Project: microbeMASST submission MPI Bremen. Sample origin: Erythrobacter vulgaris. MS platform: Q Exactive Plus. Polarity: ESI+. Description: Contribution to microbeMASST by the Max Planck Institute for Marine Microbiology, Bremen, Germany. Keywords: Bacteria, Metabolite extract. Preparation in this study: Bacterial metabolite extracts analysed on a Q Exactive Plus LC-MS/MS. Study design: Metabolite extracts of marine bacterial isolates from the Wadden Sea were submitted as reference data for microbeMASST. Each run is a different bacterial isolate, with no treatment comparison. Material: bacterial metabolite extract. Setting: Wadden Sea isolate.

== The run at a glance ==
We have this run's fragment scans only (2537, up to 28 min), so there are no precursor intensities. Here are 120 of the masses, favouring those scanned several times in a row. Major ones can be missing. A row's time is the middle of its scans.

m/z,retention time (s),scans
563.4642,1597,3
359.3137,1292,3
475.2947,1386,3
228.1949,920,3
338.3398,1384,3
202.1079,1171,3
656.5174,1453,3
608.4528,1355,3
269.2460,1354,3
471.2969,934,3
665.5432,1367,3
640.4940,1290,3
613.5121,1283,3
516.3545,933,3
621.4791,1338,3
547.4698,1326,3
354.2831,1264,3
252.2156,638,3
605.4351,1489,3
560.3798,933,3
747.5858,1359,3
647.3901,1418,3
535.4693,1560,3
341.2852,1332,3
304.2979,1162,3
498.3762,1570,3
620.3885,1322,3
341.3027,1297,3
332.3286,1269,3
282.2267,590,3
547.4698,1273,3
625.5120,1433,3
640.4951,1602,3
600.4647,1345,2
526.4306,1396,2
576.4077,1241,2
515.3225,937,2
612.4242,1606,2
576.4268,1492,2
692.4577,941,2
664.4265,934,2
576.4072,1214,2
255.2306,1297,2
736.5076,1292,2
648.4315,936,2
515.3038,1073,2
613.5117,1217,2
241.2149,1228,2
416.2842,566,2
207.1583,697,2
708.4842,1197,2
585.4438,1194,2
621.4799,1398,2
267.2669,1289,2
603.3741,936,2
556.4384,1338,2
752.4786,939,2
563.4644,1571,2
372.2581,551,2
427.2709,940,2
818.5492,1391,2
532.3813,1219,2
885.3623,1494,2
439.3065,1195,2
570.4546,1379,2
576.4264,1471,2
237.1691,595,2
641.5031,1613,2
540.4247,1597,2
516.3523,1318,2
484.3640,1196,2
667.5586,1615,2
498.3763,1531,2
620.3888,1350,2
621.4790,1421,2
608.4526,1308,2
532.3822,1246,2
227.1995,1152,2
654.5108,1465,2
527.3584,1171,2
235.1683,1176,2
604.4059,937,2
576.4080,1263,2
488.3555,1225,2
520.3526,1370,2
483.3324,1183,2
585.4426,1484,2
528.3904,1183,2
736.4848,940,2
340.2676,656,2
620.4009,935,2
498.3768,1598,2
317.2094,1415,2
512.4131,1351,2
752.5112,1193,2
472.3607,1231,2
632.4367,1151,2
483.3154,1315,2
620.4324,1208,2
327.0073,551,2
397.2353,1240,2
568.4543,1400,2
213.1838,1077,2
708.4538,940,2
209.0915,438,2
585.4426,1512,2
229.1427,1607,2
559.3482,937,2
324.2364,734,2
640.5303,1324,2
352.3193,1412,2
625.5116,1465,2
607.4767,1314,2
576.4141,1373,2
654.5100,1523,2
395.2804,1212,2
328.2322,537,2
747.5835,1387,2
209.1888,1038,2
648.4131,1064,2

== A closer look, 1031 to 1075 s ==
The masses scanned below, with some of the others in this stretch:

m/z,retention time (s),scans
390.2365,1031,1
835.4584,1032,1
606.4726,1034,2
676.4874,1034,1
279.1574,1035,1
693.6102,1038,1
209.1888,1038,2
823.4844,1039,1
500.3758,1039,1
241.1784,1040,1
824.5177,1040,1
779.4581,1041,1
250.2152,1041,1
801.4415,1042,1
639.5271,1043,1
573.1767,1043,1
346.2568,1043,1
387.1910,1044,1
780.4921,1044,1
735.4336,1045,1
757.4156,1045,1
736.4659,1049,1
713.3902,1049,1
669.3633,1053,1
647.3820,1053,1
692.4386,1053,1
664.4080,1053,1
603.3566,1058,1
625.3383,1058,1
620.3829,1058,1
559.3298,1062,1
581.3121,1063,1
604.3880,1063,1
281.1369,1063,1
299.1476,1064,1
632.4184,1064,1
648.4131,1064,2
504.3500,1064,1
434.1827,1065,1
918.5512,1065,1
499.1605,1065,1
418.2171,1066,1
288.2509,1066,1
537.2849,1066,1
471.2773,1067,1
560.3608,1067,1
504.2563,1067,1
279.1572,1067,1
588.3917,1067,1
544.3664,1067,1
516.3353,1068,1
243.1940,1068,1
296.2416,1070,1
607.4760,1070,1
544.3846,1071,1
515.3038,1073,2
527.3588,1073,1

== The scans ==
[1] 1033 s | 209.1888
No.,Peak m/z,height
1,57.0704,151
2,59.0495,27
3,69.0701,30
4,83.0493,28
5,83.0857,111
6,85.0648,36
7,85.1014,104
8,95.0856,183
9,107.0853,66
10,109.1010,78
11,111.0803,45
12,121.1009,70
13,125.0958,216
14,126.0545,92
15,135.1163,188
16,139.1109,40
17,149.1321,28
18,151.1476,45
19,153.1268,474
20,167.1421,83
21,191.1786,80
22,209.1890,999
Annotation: The ion is C14H25O+.
Assigned peaks:
  57.0704: C4H9+ (loss of C10H16O)
  59.0495: C3H7O+ (loss of C11H18)
  69.0701: C5H9+ (loss of C9H16O)
  83.0493: C5H7O+ (loss of C9H18)
  83.0857: C6H11+ (loss of C8H14O)
  85.0648: C5H9O+ (loss of C9H16)
  85.1014: C6H13+ (loss of C8H12O)
  95.0856: C7H11+ (loss of C7H14O)
  107.0853: C8H11+ (loss of C6H14O)
  109.1010: C8H13+ (loss of C6H12O)
  111.0803: C7H11O+ (loss of C7H14)
  121.1009: C9H13+ (loss of C5H12O)
  125.0958: C8H13O+ (loss of C6H12)
  135.1163: C10H15+ (loss of C4H10O)
  139.1109: C9H15O+ (loss of C5H10)
  149.1321: C11H17+ (loss of C3H8O)
  151.1476: C11H19+ (loss of C3H6O)
  153.1268: C10H17O+ (loss of C4H8)
  167.1421: C11H19O+ (loss of C3H6)
  191.1786: C14H23+ (loss of H2O)
  209.1890: C14H25O+ (precursor)

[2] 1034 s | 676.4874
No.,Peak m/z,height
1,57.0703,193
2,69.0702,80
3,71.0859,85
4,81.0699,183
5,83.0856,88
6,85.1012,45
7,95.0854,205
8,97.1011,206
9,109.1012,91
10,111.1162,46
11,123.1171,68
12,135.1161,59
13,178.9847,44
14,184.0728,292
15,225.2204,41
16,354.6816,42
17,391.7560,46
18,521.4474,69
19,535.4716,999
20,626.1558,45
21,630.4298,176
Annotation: The ion is C36H71NO8P+. Class: Glycerophospholipids.
Assigned peaks:
  57.0703: C4H9+
  69.0702: C5H9+
  71.0859: C5H11+
  81.0699: C6H9+
  83.0856: C6H11+
  85.1012: C6H13+
  95.0854: C7H11+
  97.1011: C7H13+
  109.1012: C8H13+
  111.1162: C8H15+
  123.1171: C9H15+
  135.1161: C10H15+
  184.0728: C5H15NO4P+
  225.2204: C15H29O+
  535.4716: C34H63O4+ (loss of C2H8NO4P)

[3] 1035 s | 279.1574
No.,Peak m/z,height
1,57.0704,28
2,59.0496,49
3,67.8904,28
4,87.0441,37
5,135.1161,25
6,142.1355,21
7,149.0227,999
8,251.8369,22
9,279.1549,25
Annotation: Likely Dibutyl phthalate, CCCCOC(=O)c1ccccc1C(=O)OCCCC or a close isomer (C16H22O4, [M+H]+). Class: Benzene and substituted derivatives.
Assigned peaks:
  59.0496: C3H7O+
  149.0227: C8H5O3+ (loss of C8H18O)

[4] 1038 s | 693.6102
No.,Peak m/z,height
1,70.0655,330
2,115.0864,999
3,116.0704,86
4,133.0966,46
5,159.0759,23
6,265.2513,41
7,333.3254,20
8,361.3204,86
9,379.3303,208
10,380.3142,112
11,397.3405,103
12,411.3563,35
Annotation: C42H81N2O5+; most likely C42H80N2O5 as [M+H]+. No structure assigned. Class: Carboxylic acids and derivatives.
Structure candidates for C42H80N2O5 [M+H]+, most likely first:
  CCCCCCCCCCCCCCCC(CC(=O)NC(CCCN)C(=O)O)OC(=O)CCCCCCCCCC1CC1CCCCCC 24%
  CCCCCCCCCC=CCCCCCCCC(=O)OC(CCCCCCCCC)CCCCCCCC(=O)NC(CCCN)C(=O)O 3%
  CCCCCCCCC=CCCCCCCCCC(=O)OC(CCCCCCCCCCCCCCC)CC(=O)NC(CCCN)C(=O)O (in silico) 3%
  not listed 70%
Assigned peaks:
  70.0655: C4H8N+
  115.0864: C5H11N2O+
  116.0704: C5H10NO2+
  133.0966: C5H13N2O2+
  265.2513: C18H33O+
  361.3204: C23H41N2O+
  379.3303: C23H43N2O2+
  380.3142: C23H42NO3+
  397.3405: C23H45N2O3+

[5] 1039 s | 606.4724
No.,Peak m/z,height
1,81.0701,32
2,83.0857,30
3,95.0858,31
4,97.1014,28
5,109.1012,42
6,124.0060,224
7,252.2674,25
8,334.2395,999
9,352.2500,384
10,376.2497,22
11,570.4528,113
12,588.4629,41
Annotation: C33H68NO6S+; most likely C33H67NO6S as [M+H]+. No structure assigned. Class: Fatty Acyls.
Structure candidates for C33H67NO6S [M+H]+, most likely first:
  CC(C)CCCCCCCCCCCC(O)C(=O)NC(CS(=O)(=O)O)C(O)CCCCCCCCCCCC(C)C (in silico) 7%
  CCCCCCCCCCCCCCC(O)C(=O)NC(CS(=O)(=O)O)C(O)CCCCCCCCCCCCCC 4%
  not listed 89%
Assigned peaks:
  109.1012: C8H13+
  124.0060: C2H6NO3S+
  334.2395: C17H36NO3S+
  352.2500: C17H38NO4S+
  570.4528: C33H64NO4S+ (loss of 2 H2O)
  588.4629: C33H66NO5S+ (loss of H2O)

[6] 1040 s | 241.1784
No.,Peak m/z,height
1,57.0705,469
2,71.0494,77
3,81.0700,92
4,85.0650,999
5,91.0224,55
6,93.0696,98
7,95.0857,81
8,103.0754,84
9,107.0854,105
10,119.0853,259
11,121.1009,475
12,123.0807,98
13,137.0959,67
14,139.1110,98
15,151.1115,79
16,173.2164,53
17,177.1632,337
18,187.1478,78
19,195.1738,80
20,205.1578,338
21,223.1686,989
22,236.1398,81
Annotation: The ion is C14H25O3+.
Assigned peaks:
  57.0705: C4H9+ (loss of C10H16O3)
  71.0494: C4H7O+ (loss of C10H18O2)
  81.0700: C6H9+ (loss of C8H16O3)
  85.0650: C5H9O+ (loss of C9H16O2)
  93.0696: C7H9+ (loss of C7H16O3)
  95.0857: C7H11+ (loss of C7H14O3)
  103.0754: C5H11O2+ (loss of C9H14O)
  107.0854: C8H11+ (loss of C6H14O3)
  119.0853: C9H11+
  121.1009: C9H13+ (loss of C5H12O3)
  123.0807: C8H11O+ (loss of C6H14O2)
  137.0959: C9H13O+ (loss of C5H12O2)
  139.1110: C9H15O+ (loss of C5H10O2)
  151.1115: C10H15O+ (loss of C4H10O2)
  177.1632: C13H21+ (loss of CH2O2 + H2O)
  187.1478: C14H19+ (loss of 3 H2O)
  195.1738: C13H23O+ (loss of CH2O2)
  205.1578: C14H21O+ (loss of 2 H2O)
  223.1686: C14H23O2+ (loss of H2O)

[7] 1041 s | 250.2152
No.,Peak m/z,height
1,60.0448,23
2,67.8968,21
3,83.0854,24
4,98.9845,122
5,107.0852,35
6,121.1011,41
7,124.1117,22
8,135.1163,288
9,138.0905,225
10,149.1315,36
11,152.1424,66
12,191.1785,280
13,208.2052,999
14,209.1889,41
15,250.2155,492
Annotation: The ion is C16H28NO+.
Assigned peaks:
  121.1011: C9H13+ (loss of C7H15NO)
  135.1163: C10H15+ (loss of C6H13NO)
  138.0905: C8H12NO+ (loss of C8H16)
  152.1424: C10H18N+ (loss of C6H10O)
  191.1785: C14H23+ (loss of C2H5NO)
  208.2052: C14H26N+ (loss of C2H2O)
  209.1889: C14H25O+ (loss of C2H3N)
  250.2155: C16H28NO+ (precursor)

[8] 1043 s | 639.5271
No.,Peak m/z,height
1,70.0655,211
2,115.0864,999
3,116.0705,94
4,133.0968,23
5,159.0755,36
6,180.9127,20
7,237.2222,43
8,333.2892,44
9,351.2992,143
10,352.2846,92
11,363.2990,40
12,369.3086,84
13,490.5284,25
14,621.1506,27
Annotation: C37H71N2O6+; most likely C37H70N2O6 as [M+H]+. No structure assigned. Class: Carboxylic acids and derivatives.
Assigned peaks:
  70.0655: C4H8N+
  115.0864: C5H11N2O+
  116.0705: C5H10NO2+
  333.2892: C21H37N2O+
  351.2992: C21H39N2O2+
  352.2846: C21H38NO3+

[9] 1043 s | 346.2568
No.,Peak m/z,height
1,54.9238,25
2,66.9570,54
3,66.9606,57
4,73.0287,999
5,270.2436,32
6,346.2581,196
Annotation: Best ion formula, uncertain: C18H36NO5+.
Assigned peaks:
  73.0287: C3H5O2+
  346.2581: C18H36NO5+ (precursor)

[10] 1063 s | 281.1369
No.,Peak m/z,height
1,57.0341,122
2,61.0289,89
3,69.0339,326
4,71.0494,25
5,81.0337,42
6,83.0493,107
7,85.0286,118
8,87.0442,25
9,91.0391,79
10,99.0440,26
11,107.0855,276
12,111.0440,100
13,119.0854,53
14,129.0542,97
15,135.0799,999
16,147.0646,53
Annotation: The ion is C15H21O5+.
Structure candidates for C15H22O6 [M+H-H2O]+, most likely first:
  Cc1ccc(C2OC(CO)C(O)C(C(O)CO)O2)cc1C 27%
  Cc1ccc(C2OCC(O)C(C(O)C(O)CO)O2)cc1C 9%
  Cc1ccc(C2OCC(O)C(C(O)C(O)CO)O2)c(C)c1 7%
  not listed 57%
Assigned peaks:
  57.0341: C3H5O+
  61.0289: C2H5O2+
  69.0339: C4H5O+
  81.0337: C5H5O+
  83.0493: C5H7O+ (loss of C10H14O4)
  85.0286: C4H5O2+ (loss of C11H16O3)
  91.0391: C3H7O3+ (loss of C12H14O2)
  107.0855: C8H11+ (loss of C7H10O5)
  111.0440: C6H7O2+ (loss of C9H14O3)
  119.0854: C9H11+ (loss of C6H10O5)
  129.0542: C6H9O3+ (loss of C9H12O2)
  135.0799: C9H11O+ (loss of C6H10O4)
  147.0646: C6H11O4+ (loss of C9H10O)

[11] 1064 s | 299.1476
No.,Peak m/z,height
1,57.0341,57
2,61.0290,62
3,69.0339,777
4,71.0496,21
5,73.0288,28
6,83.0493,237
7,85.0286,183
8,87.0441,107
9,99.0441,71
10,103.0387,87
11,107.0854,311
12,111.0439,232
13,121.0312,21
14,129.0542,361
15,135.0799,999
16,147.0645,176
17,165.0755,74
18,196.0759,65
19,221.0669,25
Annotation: C15H23O6+; most likely C15H22O6 as [M+H]+. No structure assigned.
Structure candidates for C15H22O6 [M+H]+, most likely first:
  Cc1ccc(C2OCC(O)C(C(O)C(O)CO)O2)cc1C 14%
  Cc1ccc(C2OC(CO)C(O)C(C(O)CO)O2)cc1C 11%
  Cc1ccc(C2OCC(O)C(C(O)C(O)CO)O2)c(C)c1 5%
  not listed 70%
Assigned peaks:
  57.0341: C3H5O+
  61.0290: C2H5O2+
  69.0339: C4H5O+
  83.0493: C5H7O+
  85.0286: C4H5O2+
  87.0441: C4H7O2+
  99.0441: C5H7O2+
  103.0387: C4H7O3+ (loss of C11H16O3)
  107.0854: C8H11+ (loss of C7H12O6)
  111.0439: C6H7O2+ (loss of C9H16O4)
  129.0542: C6H9O3+ (loss of C9H14O3)
  135.0799: C9H11O+ (loss of C6H12O5)
  147.0645: C6H11O4+ (loss of C9H12O2)
  165.0755: C6H13O5+ (loss of C9H10O)

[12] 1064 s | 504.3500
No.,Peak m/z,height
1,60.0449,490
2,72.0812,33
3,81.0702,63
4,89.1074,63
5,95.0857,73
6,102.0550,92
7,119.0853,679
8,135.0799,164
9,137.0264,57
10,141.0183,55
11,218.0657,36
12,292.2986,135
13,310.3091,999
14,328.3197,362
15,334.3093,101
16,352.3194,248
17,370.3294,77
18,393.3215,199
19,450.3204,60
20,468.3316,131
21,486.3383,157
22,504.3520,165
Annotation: Precursor ion composition C26H50NO8+; no structure assigned.
Assigned peaks:
  60.0449: C2H6NO+
  81.0702: C6H9+
  95.0857: C7H11+
  102.0550: C4H8NO2+
  119.0853: C9H11+
  135.0799: C9H11O+
  141.0183: C6H5O4+
  292.2986: C20H38N+
  310.3091: C20H40NO+ (loss of C6H10O7)
  328.3197: C20H42NO2+ (loss of C6H8O6)
  334.3093: C22H40NO+ (loss of C4H10O7)
  352.3194: C22H42NO2+ (loss of C4H8O6)
  370.3294: C22H44NO3+ (loss of C4H6O5)
  393.3215: C21H45O6+ (loss of C5H5NO2)
  450.3204: C26H44NO5+ (loss of 3 H2O)
  468.3316: C26H46NO6+ (loss of 2 H2O)
  504.3520: C26H50NO8+ (precursor)

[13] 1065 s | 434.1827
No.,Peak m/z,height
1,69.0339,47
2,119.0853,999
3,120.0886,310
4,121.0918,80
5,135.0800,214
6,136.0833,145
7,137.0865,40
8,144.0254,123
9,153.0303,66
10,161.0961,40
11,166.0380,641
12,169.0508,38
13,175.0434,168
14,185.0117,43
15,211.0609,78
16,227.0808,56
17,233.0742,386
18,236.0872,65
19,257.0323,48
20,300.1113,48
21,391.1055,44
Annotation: Low-mass fragments fit 135.0800 C9H11O+, 119.0853 C9H11+.

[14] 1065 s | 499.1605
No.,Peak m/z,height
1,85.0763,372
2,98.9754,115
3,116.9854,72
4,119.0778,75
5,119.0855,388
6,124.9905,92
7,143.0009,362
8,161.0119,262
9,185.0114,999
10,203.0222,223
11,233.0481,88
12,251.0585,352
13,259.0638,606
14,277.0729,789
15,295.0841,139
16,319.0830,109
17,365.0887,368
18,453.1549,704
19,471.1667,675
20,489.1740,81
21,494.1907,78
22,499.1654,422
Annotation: Neutral losses: CO to 471.1667. Low-mass fragments fit 119.0855 C9H11+, 85.0763 C4H9N2+. Candidate ion formulas, none certain: C26H28ClN2O6+, score 0.15.

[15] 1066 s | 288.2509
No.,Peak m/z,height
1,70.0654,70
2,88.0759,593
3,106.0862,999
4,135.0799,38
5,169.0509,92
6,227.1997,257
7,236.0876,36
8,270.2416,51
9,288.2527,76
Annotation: Lauryl diethanolamide, C16H33NO3, [M+H]+, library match (level 2). SMILES CCCCCCCCCCCC(=O)N(CCO)CCO The spectrum does not place double bonds or branches. Compound class: Fatty Acyls.
Assigned peaks:
  70.0654: C4H8N+
  88.0759: C4H10NO+
  106.0862: C4H12NO2+ (loss of C12H22O)
  227.1997: C14H27O2+ (loss of C2H7NO)
  270.2416: C16H32NO2+ (loss of H2O)
  288.2527: C16H34NO3+ (precursor)

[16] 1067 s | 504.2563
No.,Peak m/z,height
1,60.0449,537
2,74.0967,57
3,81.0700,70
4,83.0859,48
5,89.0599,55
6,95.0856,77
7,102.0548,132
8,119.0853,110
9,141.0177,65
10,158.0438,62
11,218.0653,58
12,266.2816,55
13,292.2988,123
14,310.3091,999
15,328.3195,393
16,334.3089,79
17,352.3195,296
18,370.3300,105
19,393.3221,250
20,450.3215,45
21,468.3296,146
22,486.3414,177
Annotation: Low-mass fragments fit 119.0853 C9H11+, 102.0548 C4H8NO2+, 95.0856 C7H11+, 89.0599 C4H9O2+, 81.0700 C6H9+, 74.0967 C4H12N+, 60.0449 C2H6NO+.

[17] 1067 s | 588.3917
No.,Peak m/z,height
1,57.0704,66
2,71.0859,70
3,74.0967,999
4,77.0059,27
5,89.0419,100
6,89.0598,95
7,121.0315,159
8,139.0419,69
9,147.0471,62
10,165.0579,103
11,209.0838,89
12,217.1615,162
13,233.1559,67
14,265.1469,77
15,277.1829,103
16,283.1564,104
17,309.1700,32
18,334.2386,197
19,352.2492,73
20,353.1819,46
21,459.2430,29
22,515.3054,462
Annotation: Best ion formula, uncertain: C27H58NO12+. This spectrum alone may not be enough to confirm it.
Assigned peaks:
  57.0704: C4H9+
  71.0859: C5H11+
  89.0598: C4H9O2+
  165.0579: C12H7N+•
  277.1829: C20H23N+•
  283.1564: C18H21NO2+•
  515.3054: C23H47O12+ (loss of C4H11N)

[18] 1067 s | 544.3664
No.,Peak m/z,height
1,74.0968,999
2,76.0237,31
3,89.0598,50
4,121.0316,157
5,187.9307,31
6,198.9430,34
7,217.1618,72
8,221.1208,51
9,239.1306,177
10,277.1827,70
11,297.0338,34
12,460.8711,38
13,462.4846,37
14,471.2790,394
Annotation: Low-mass fragments fit 89.0598 C4H9O2+, 74.0968 C4H12N+.

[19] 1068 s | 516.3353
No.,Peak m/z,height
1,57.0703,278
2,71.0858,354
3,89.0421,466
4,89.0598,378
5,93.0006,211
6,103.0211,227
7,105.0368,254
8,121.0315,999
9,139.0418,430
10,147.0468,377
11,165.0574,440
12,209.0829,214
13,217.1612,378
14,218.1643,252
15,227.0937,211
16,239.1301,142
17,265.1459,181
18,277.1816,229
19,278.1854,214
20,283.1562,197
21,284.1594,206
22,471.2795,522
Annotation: Neutral losses: C2H7N to 471.2795. Low-mass fragments fit 89.0598 C4H9O2+, 71.0858 C5H11+, 57.0703 C4H9+. Often a marker: 89.0598 (polyethylene glycol unit); isomers are possible.

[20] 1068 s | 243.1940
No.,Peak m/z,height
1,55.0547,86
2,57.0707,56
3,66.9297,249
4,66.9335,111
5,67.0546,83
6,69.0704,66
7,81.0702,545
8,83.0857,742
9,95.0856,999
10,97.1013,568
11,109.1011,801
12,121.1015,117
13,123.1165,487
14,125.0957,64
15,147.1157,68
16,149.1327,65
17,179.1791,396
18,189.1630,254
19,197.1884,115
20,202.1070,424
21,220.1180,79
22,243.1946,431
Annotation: The ion is C14H27O3+.
Assigned peaks:
  55.0547: C4H7+ (loss of C10H20O3)
  57.0707: C4H9+ (loss of C10H18O3)
  67.0546: C5H7+ (loss of C9H20O3)
  69.0704: C5H9+ (loss of C9H18O3)
  81.0702: C6H9+ (loss of C8H18O3)
  83.0857: C6H11+ (loss of C8H16O3)
  95.0856: C7H11+ (loss of C7H16O3)
  97.1013: C7H13+ (loss of C7H14O3)
  109.1011: C8H13+ (loss of C6H14O3)
  121.1015: C9H13+
  123.1165: C9H15+ (loss of C5H12O3)
  125.0957: C8H13O+ (loss of C6H14O2)
  147.1157: C11H15+
  149.1327: C11H17+
  179.1791: C13H23+ (loss of CH2O2 + H2O)
  189.1630: C14H21+ (loss of 3 H2O)
  243.1946: C14H27O3+ (precursor)

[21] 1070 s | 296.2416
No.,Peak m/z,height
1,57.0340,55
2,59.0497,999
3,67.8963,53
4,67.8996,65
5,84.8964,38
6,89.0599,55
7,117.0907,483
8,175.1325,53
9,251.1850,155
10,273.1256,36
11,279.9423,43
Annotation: C14H34NO5+; most likely C14H30O5 as [M+NH4]+. No structure assigned.
Structure candidates for C14H30O5 [M+NH4]+, most likely first:
  CCOCC(C)OCC(C)OCC(C)OCC(C)O 27%
  2-[2-[2-(2-ethoxypropoxy)propoxy]propoxy]propan-1-ol, CCOC(C)COC(C)COC(C)COC(C)CO 8%
  CCOCCCOCCCOCCCOCCCO (in silico) 3%
  not listed 62%
Assigned peaks:
  57.0340: C3H5O+
  59.0497: C3H7O+
  89.0599: C4H9O2+
  117.0907: C6H13O2+
  251.1850: C12H27O5+ (loss of C2H7N)

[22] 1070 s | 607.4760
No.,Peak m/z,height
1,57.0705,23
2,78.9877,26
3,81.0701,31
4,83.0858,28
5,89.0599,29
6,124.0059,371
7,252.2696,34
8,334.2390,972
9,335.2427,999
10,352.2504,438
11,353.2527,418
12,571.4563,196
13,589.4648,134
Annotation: C33H68NO6S+; most likely C33H67NO6S as [M+H]+. No structure assigned. Class: Fatty Acyls. The selected precursor is its M+1 isotope peak.

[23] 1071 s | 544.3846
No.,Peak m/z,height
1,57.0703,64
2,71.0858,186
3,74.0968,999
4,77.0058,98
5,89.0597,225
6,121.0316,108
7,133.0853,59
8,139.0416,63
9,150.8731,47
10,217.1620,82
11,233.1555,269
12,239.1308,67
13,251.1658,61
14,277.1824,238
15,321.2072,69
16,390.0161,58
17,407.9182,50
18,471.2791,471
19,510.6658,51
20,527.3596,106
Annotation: Neutral losses: NH3 to 527.3596. Low-mass fragments fit 89.0597 C4H9O2+, 74.0968 C4H12N+, 71.0858 C5H11+, 57.0703 C4H9+. Often a marker: 89.0597 (polyethylene glycol unit); isomers are possible.

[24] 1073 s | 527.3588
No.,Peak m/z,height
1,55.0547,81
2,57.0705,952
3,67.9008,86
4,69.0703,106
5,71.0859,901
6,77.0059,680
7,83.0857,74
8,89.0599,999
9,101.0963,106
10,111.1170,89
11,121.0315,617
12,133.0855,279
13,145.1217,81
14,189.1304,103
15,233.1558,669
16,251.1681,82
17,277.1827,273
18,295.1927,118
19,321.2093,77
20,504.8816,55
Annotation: Best ion formula, uncertain: C26H55O8S+. Class: Organooxygen compounds.
Structure candidates for C26H54O8S [M+H]+, most likely first:
  CCCCCCCCS(=O)CCOCCOCCOCCOCCOCCOCCOCCCC (in silico) 15%
  not listed 85%
Assigned peaks:
  55.0547: C4H7+
  57.0705: C4H9+
  69.0703: C5H9+
  71.0859: C5H11+
  77.0059: C2H5OS+
  83.0857: C6H11+
  89.0599: C4H9O2+
  101.0963: C6H13O+
  111.1170: C8H15+
  121.0315: C4H9O2S+
  133.0855: C6H13O3+
  145.1217: C8H17O2+
  189.1304: C10H21OS+
  233.1558: C12H25O2S+
  251.1681: C12H27O3S+
  277.1827: C14H29O3S+
  295.1927: C14H31O4S+
  321.2093: C16H33O4S+

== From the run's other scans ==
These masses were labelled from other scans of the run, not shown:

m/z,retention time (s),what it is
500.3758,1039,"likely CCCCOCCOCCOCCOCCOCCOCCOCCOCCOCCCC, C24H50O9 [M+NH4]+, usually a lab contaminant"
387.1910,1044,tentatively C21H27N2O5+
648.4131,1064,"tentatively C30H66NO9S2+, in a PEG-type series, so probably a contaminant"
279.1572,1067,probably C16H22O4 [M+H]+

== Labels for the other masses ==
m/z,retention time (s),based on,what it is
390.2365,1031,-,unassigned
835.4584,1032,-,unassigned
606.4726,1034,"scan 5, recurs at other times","probably C33H67NO6S [M+H]+ (perhaps background, or a peak's tail)"
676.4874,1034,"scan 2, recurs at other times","C36H71NO8P+ (perhaps background, or a peak's tail)"
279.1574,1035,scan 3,"likely Dibutyl phthalate or an isomer, C16H22O4 [M+H]+, usually a lab contaminant"
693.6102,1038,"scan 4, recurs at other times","probably C42H80N2O5 [M+H]+ (perhaps background, or a peak's tail)"
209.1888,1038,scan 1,C14H25O+
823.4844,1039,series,"likely a PEG-type polymer or detergent, one of a series 44.026 Da apart in neutral mass"
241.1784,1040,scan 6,C14H25O3+
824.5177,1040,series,"likely a PEG-type polymer or detergent, one of a series 44.026 Da apart in neutral mass"
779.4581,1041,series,"likely a PEG-type polymer or detergent, one of a series 44.026 Da apart in neutral mass"
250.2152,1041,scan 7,C16H28NO+
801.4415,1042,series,"likely a PEG-type polymer or detergent, one of a series 44.026 Da apart in neutral mass"
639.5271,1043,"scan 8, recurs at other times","probably C37H70N2O6 [M+H]+ (perhaps background, or a peak's tail)"
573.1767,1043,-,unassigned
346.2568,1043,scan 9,tentatively C18H36NO5+
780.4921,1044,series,"likely a PEG-type polymer or detergent, one of a series 44.026 Da apart in neutral mass"
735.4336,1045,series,"likely a PEG-type polymer or detergent, one of a series 44.026 Da apart in neutral mass"
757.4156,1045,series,"likely a PEG-type polymer or detergent, one of a series 44.026 Da apart in neutral mass"
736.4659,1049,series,"likely a PEG-type polymer or detergent, one of a series 44.026 Da apart in neutral mass"
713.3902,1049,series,"likely a PEG-type polymer or detergent, one of a series 44.026 Da apart in neutral mass"
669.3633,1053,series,"likely a PEG-type polymer or detergent, one of a series 44.026 Da apart in neutral mass"
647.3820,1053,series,"likely a PEG-type polymer or detergent, one of a series 44.026 Da apart in neutral mass"
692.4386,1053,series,"likely a PEG-type polymer or detergent, one of a series 44.026 Da apart in neutral mass"
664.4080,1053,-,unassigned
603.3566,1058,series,"likely a PEG-type polymer or detergent, one of a series 44.026 Da apart in neutral mass"
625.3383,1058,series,"likely a PEG-type polymer or detergent, one of a series 44.026 Da apart in neutral mass"
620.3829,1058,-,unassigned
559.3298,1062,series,"likely a PEG-type polymer or detergent, one of a series 44.026 Da apart in neutral mass"
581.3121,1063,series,"likely a PEG-type polymer or detergent, one of a series 44.026 Da apart in neutral mass"
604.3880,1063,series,"likely a PEG-type polymer or detergent, one of a series 44.026 Da apart in neutral mass"
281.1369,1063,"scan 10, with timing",probably [M+H-H2O]+ of the molecule that gives 299.1476 (C15H22O6)
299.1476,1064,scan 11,probably C15H22O6 [M+H]+
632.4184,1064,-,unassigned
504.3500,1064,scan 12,C26H50NO8+
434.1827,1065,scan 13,unassigned
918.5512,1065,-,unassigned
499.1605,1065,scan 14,unassigned
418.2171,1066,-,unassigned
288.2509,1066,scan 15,"putatively Lauryl diethanolamide or an isomer, C16H33NO3 [M+H]+, usually a lab contaminant"
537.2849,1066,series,"likely a PEG-type polymer or detergent, one of a series 44.026 Da apart in neutral mass"
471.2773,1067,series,"likely a PEG-type polymer or detergent, one of a series 44.026 Da apart in neutral mass"
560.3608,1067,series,"likely a PEG-type polymer or detergent, one of a series 44.026 Da apart in neutral mass"
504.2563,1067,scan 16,unassigned
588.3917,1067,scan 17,tentatively C27H58NO12+
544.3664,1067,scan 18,unassigned
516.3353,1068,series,"likely a PEG-type polymer or detergent, one of a series 44.026 Da apart in neutral mass"
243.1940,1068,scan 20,C14H27O3+
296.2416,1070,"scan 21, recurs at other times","probably C14H30O5 [M+NH4]+ (perhaps background, or a peak's tail)"
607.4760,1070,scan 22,perhaps an isotope peak of C33H68NO6S+
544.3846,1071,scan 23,unassigned
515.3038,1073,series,"likely a PEG-type polymer or detergent, one of a series 44.026 Da apart in neutral mass"
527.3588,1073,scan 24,"tentatively C26H55O8S+, in a PEG-type series, so probably a contaminant"

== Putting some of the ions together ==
- At 1064 s, 2 masses probably come from one molecule, C15H22O6: 299.1476 [M+H]+ and 281.1369 [M+H-H2O]+.